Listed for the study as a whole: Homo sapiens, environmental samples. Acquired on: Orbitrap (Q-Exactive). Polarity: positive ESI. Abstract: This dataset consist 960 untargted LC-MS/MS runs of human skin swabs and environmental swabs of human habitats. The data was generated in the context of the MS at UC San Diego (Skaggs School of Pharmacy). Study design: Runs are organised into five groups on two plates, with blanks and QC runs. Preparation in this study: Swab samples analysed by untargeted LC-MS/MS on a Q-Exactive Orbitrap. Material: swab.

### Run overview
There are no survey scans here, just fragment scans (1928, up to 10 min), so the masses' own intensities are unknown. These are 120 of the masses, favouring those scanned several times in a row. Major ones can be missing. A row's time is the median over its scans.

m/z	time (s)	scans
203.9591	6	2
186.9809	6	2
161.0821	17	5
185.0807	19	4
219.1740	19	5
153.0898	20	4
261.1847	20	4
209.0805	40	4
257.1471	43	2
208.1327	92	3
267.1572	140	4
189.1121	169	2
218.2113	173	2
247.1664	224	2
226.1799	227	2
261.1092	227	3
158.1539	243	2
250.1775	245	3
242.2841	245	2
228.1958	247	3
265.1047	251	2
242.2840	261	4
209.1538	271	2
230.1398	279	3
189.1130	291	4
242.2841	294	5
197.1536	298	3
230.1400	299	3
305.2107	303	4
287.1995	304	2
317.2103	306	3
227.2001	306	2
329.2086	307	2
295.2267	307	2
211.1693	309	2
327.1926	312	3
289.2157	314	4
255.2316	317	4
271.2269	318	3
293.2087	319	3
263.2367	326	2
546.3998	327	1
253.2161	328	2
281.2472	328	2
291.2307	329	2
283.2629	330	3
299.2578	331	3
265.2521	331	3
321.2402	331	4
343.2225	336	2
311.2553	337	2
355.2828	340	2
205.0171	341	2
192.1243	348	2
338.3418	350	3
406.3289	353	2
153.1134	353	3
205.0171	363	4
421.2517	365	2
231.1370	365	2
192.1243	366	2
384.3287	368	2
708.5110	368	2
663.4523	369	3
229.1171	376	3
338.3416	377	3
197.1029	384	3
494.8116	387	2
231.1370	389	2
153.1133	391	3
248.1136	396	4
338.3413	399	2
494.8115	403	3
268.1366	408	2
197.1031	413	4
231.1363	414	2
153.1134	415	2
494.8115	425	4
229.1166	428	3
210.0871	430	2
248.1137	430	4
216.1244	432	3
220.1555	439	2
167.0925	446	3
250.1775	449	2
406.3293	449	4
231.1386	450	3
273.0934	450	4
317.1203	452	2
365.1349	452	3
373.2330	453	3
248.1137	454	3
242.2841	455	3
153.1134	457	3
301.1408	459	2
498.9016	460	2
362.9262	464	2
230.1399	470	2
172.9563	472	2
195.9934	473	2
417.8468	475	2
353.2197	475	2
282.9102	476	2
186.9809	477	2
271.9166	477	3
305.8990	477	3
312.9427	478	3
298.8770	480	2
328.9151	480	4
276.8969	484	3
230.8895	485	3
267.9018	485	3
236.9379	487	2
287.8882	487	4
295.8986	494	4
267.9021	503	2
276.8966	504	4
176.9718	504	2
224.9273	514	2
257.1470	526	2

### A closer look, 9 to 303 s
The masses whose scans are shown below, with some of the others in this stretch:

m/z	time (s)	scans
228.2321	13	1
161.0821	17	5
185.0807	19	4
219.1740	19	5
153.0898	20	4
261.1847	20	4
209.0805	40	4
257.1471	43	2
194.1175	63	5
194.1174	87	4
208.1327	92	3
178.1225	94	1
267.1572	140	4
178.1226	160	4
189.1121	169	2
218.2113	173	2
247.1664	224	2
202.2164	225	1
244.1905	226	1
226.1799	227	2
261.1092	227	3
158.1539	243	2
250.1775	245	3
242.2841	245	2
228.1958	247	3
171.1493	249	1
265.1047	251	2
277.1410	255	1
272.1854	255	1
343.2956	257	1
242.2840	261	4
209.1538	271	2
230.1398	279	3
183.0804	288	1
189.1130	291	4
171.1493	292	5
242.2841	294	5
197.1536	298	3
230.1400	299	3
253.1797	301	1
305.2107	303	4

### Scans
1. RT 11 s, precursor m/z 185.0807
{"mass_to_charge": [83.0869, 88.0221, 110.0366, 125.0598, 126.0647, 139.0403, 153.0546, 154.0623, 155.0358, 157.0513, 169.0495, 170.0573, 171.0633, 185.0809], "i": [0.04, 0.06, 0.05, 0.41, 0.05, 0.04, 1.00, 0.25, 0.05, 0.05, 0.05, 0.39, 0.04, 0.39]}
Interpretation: Ion C9H13O4+, likely [M+H]+ of C9H12O4; structure open.
Fragment ions:
- 185.0809: C9H13O4+ (precursor)
- 170.0573: C8H10O4+•
- 169.0495: C8H9O4+ loss of CH4
- 154.0623: C8H10O3+•
- 153.0546: C8H9O3+ loss of CH4O
- 125.0598: C7H9O2+ loss of C2H4O2

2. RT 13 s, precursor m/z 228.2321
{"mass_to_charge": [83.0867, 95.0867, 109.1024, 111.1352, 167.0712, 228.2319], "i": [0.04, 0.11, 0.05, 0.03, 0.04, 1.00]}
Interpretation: The ion is C14H30NO+.
Fragment ions:
- 228.2319: C14H30NO+ (precursor)
- 109.1024: C8H13+
- 95.0867: C7H11+
- 83.0867: C6H11+ loss of C8H19NO

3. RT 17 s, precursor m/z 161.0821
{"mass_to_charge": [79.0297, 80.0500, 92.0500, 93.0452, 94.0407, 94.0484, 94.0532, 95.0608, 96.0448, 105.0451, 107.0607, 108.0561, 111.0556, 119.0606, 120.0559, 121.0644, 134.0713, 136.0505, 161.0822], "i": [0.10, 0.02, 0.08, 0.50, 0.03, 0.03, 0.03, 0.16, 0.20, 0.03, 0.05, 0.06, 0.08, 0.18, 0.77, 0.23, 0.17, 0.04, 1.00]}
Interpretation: The ion is C8H9N4+.
Fragment ions:
- 161.0822: C8H9N4+ (precursor)
- 134.0713: C7H8N3+ loss of HCN
- 121.0644: C6H7N3+•
- 120.0559: C6H6N3+ loss of C2H3N
- 119.0606: C7H7N2+ loss of CH2N2
- 108.0561: C5H6N3+ loss of C3H3N
- 107.0607: C6H7N2+ loss of C2H2N2
- 95.0608: C5H7N2+ loss of C3H2N2
- 94.0407: C4H4N3+ loss of C4H5N
- 93.0452: C5H5N2+ loss of C3H4N2
- 92.0500: C6H6N+ loss of C2H3N3
- 79.0297: C4H3N2+ loss of C4H6N2

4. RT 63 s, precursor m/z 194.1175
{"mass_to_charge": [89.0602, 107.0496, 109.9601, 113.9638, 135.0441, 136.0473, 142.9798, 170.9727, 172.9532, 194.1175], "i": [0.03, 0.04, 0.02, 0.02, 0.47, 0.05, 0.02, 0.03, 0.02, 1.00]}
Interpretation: The ion is C11H16NO2+.
Fragment ions:
- 194.1175: C11H16NO2+ (precursor)
- 135.0441: C8H7O2+ loss of C3H9N
- 107.0496: C7H7O+ loss of C4H9NO

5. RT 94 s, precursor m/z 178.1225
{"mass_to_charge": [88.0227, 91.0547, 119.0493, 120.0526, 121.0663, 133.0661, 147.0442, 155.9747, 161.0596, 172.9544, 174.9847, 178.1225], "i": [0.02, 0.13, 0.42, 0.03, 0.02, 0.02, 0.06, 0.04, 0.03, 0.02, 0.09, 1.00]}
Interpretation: The ion is C11H16NO+.
Fragment ions:
- 178.1225: C11H16NO+ (precursor)
- 133.0661: C9H9O+ loss of C2H7N
- 119.0493: C8H7O+ loss of C3H9N
- 91.0547: C7H7+ loss of C4H9NO

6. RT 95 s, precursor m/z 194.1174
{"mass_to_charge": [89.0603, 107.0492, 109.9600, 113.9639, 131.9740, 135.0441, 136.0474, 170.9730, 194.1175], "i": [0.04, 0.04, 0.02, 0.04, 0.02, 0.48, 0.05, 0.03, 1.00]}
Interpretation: The ion is C11H16NO2+.
Fragment ions:
- 194.1175: C11H16NO2+ (precursor)
- 135.0441: C8H7O2+ loss of C3H9N
- 107.0492: C7H7O+ loss of C4H9NO

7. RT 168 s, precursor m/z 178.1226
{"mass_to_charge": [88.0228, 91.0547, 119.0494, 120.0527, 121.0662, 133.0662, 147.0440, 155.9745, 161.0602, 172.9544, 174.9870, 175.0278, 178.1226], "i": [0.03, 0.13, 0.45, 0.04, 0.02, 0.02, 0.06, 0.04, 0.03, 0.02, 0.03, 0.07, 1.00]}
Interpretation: The ion is C11H16NO+.
Fragment ions:
- 178.1226: C11H16NO+ (precursor)
- 119.0494: C8H7O+ loss of C3H9N
- 91.0547: C7H7+ loss of C4H9NO

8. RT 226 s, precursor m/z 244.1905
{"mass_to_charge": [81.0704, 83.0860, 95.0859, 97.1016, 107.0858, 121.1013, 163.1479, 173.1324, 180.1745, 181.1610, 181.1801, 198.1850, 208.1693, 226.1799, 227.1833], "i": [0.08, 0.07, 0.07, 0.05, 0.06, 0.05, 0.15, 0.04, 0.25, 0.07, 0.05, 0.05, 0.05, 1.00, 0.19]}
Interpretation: Ion C13H26NO3+, likely [M+H]+ of C13H25NO3; structure open.
Fragment ions:
- 226.1799: C13H24NO2+ loss of H2O
- 208.1693: C13H22NO+ loss of 2 H2O
- 198.1850: C12H24NO+ loss of CH2O2
- 180.1745: C12H22N+ loss of CH2O2 + H2O
- 173.1324: C13H17+
- 163.1479: C12H19+
- 121.1013: C9H13+
- 107.0858: C8H11+
- 97.1016: C7H13+ loss of C6H13NO3
- 95.0859: C7H11+ loss of C6H15NO3
- 83.0860: C6H11+ loss of C7H15NO3
- 81.0704: C6H9+ loss of C7H17NO3
Chance of each structure for C13H25NO3 [M+H]+:
- 13-amino-13-oxotridecanoic acid, NC(=O)CCCCCCCCCCCC(=O)O (in silico), p=0.21
- other, p=0.79

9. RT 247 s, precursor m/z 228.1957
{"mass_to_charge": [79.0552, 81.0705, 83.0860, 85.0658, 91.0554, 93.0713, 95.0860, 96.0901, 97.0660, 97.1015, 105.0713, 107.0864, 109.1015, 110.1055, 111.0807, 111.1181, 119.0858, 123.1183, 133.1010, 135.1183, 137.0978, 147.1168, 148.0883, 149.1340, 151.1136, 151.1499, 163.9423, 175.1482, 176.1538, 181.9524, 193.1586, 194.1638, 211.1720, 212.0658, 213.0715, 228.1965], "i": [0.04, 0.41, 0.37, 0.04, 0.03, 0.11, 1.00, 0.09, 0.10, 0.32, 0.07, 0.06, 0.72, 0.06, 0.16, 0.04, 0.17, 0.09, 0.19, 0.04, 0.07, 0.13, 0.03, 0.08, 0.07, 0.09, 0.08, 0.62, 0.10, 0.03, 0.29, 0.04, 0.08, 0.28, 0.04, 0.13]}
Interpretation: The ion is C13H26NO2+.
Fragment ions:
- 228.1965: C13H26NO2+ (precursor)
- 193.1586: C13H21O+ loss of H2O + NH3
- 175.1482: C13H19+ loss of 2 H2O + NH3
- 147.1168: C11H15+
- 133.1010: C10H13+
- 119.0858: C9H11+
- 111.0807: C7H11O+ loss of C6H15NO
- 109.1015: C8H13+ loss of C5H13NO2
- 107.0864: C8H11+
- 97.1015: C7H13+ loss of C6H13NO2
- 97.0660: C6H9O+ loss of C7H17NO
- 95.0860: C7H11+ loss of C6H15NO2
- 83.0860: C6H11+ loss of C7H15NO2
- 81.0705: C6H9+ loss of C7H17NO2

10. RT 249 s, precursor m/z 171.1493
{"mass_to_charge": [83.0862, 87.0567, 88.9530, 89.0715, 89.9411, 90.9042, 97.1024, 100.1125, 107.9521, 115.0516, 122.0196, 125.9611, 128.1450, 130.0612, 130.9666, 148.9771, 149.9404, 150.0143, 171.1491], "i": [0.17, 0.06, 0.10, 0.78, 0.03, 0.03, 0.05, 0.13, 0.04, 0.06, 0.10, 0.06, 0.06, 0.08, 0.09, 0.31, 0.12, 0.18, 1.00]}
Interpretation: Ion C9H19N2O+, likely [M+H]+ of C9H18N2O; structure open.
Fragment ions:
- 171.1491: C9H19N2O+ (precursor)
- 100.1125: C6H14N+ loss of C3H5NO
- 97.1024: C7H13+ loss of C2H6N2O
- 89.0715: C3H9N2O+ loss of C6H10
- 83.0862: C6H11+ loss of C3H8N2O
Chance of each structure for C9H18N2O [M+H]+:
- 1-Cyclohexyl-3-ethylurea, CCNC(=O)NC1CCCCC1, p=0.13
- other, p=0.87

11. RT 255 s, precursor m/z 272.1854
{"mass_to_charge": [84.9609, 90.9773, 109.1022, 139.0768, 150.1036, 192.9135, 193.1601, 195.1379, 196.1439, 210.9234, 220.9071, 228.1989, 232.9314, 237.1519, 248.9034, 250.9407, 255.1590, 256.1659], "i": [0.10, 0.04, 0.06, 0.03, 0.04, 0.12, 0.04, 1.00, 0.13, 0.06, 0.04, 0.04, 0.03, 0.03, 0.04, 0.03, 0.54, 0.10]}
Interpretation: Ion C14H26NO4+, likely [M+NH4]+ of C14H22O4; structure open.
Fragment ions:
- 255.1590: C14H23O4+ loss of NH3
- 195.1379: C12H19O2+ loss of C2H7NO2
- 193.1601: C13H21O+ loss of CH5NO3
- 109.1022: C8H13+ loss of C6H13NO4

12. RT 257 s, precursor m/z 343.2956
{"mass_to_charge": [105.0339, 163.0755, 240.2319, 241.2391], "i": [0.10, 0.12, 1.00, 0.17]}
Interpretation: The ion is C19H39N2O3+.
Fragment ions:
- 240.2319: C15H30NO+ loss of C4H9NO2
- 163.0755: C10H11O2+
- 105.0339: C7H5O+

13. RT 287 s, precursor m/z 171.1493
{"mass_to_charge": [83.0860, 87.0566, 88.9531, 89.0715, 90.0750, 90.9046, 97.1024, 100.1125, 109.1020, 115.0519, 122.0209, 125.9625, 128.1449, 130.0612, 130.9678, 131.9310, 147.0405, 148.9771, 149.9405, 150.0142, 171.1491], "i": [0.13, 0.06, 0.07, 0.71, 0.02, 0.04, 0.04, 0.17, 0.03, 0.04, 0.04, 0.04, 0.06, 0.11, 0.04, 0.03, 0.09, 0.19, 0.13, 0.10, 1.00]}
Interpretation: Ion C9H19N2O+, likely [M+H]+ of C9H18N2O; structure open.
Fragment ions:
- 171.1491: C9H19N2O+ (precursor)
- 109.1020: C8H13+ loss of CH6N2O
- 100.1125: C6H14N+ loss of C3H5NO
- 97.1024: C7H13+ loss of C2H6N2O
- 89.0715: C3H9N2O+ loss of C6H10
- 83.0860: C6H11+ loss of C3H8N2O
Chance of each structure for C9H18N2O [M+H]+:
- 1-Cyclohexyl-3-ethylurea, CCNC(=O)NC1CCCCC1, p=0.13
- other, p=0.87

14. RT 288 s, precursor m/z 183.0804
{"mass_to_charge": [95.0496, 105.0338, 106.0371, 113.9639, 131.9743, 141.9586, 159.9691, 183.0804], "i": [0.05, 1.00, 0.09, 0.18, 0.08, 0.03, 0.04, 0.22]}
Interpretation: Benzophenone, O=C(c1ccccc1)c1ccccc1; C13H10O, [M+H]+. No standard was run. Likely class: Benzene and substituted derivatives.
Fragment ions:
- 183.0804: C13H11O+ (precursor)
- 105.0338: C7H5O+ benzoyl
- 95.0496: C6H7O+ loss of C7H4
Chance of each structure for C13H10O [M+H]+:
- Benzophenone, O=C(c1ccccc1)c1ccccc1, p=0.95
- other, p=0.05

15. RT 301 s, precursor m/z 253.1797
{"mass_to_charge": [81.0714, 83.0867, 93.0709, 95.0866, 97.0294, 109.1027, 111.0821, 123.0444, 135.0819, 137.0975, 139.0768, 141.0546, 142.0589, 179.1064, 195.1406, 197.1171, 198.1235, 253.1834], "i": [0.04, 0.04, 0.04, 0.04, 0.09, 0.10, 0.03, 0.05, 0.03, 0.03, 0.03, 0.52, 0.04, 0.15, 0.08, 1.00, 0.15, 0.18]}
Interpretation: Ion C15H25O3+, likely [M+H]+ of C15H24O3; structure open.
Fragment ions:
- 253.1834: C15H25O3+ (precursor)
- 197.1171: C11H17O3+ loss of C4H8
- 179.1064: C11H15O2+ loss of C4H10O
- 141.0546: C7H9O3+ loss of C8H16
- 123.0444: C7H7O2+ loss of C8H18O
- 97.0294: C5H5O2+ loss of C10H20O
- 93.0709: C7H9+ loss of C8H16O3
- 83.0867: C6H11+ loss of C9H14O3

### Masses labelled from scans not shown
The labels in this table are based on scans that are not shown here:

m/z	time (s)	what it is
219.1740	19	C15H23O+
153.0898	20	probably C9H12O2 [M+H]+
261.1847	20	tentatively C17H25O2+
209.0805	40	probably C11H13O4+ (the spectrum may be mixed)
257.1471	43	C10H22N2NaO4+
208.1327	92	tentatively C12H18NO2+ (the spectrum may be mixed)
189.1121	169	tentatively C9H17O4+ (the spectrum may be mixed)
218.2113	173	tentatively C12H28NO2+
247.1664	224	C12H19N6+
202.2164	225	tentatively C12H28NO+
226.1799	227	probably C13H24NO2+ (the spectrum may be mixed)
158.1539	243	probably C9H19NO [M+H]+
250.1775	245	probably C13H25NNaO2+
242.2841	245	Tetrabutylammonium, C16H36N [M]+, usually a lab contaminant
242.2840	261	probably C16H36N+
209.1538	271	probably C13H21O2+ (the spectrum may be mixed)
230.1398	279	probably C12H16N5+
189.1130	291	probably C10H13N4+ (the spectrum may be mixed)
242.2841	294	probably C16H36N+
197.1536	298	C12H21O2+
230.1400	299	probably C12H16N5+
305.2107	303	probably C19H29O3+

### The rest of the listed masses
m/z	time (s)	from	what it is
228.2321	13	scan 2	C14H30NO+
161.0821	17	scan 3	C8H9N4+
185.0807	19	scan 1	probably C9H12O4 [M+H]+
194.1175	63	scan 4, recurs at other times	C11H16NO2+ (perhaps background, or a peak's tail)
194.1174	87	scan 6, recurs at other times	C11H16NO2+ (perhaps background, or a peak's tail)
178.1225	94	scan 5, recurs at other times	C11H16NO+ (perhaps background, or a peak's tail)
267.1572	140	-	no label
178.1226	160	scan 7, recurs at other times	C11H16NO+ (perhaps background, or a peak's tail)
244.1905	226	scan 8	probably C13H25NO3 [M+H]+
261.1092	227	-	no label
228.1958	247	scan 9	C13H26NO2+
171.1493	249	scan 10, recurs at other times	probably C9H18N2O [M+H]+ (perhaps background, or a peak's tail)
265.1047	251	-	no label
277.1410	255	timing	probably [M+Na]+ of the molecule that gives 272.1854 (C14H22O4)
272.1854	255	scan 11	probably C14H22O4 [M+NH4]+
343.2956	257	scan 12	C19H39N2O3+
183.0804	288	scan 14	Benzophenone, C13H10O [M+H]+, usually a lab contaminant
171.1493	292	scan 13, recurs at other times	probably C9H18N2O [M+H]+ (perhaps background, or a peak's tail)
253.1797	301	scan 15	probably C15H24O3 [M+H]+

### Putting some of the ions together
- At 255 s, 2 masses probably come from one molecule, C14H22O4: 272.1854 [M+NH4]+ and 277.1410 [M+Na]+.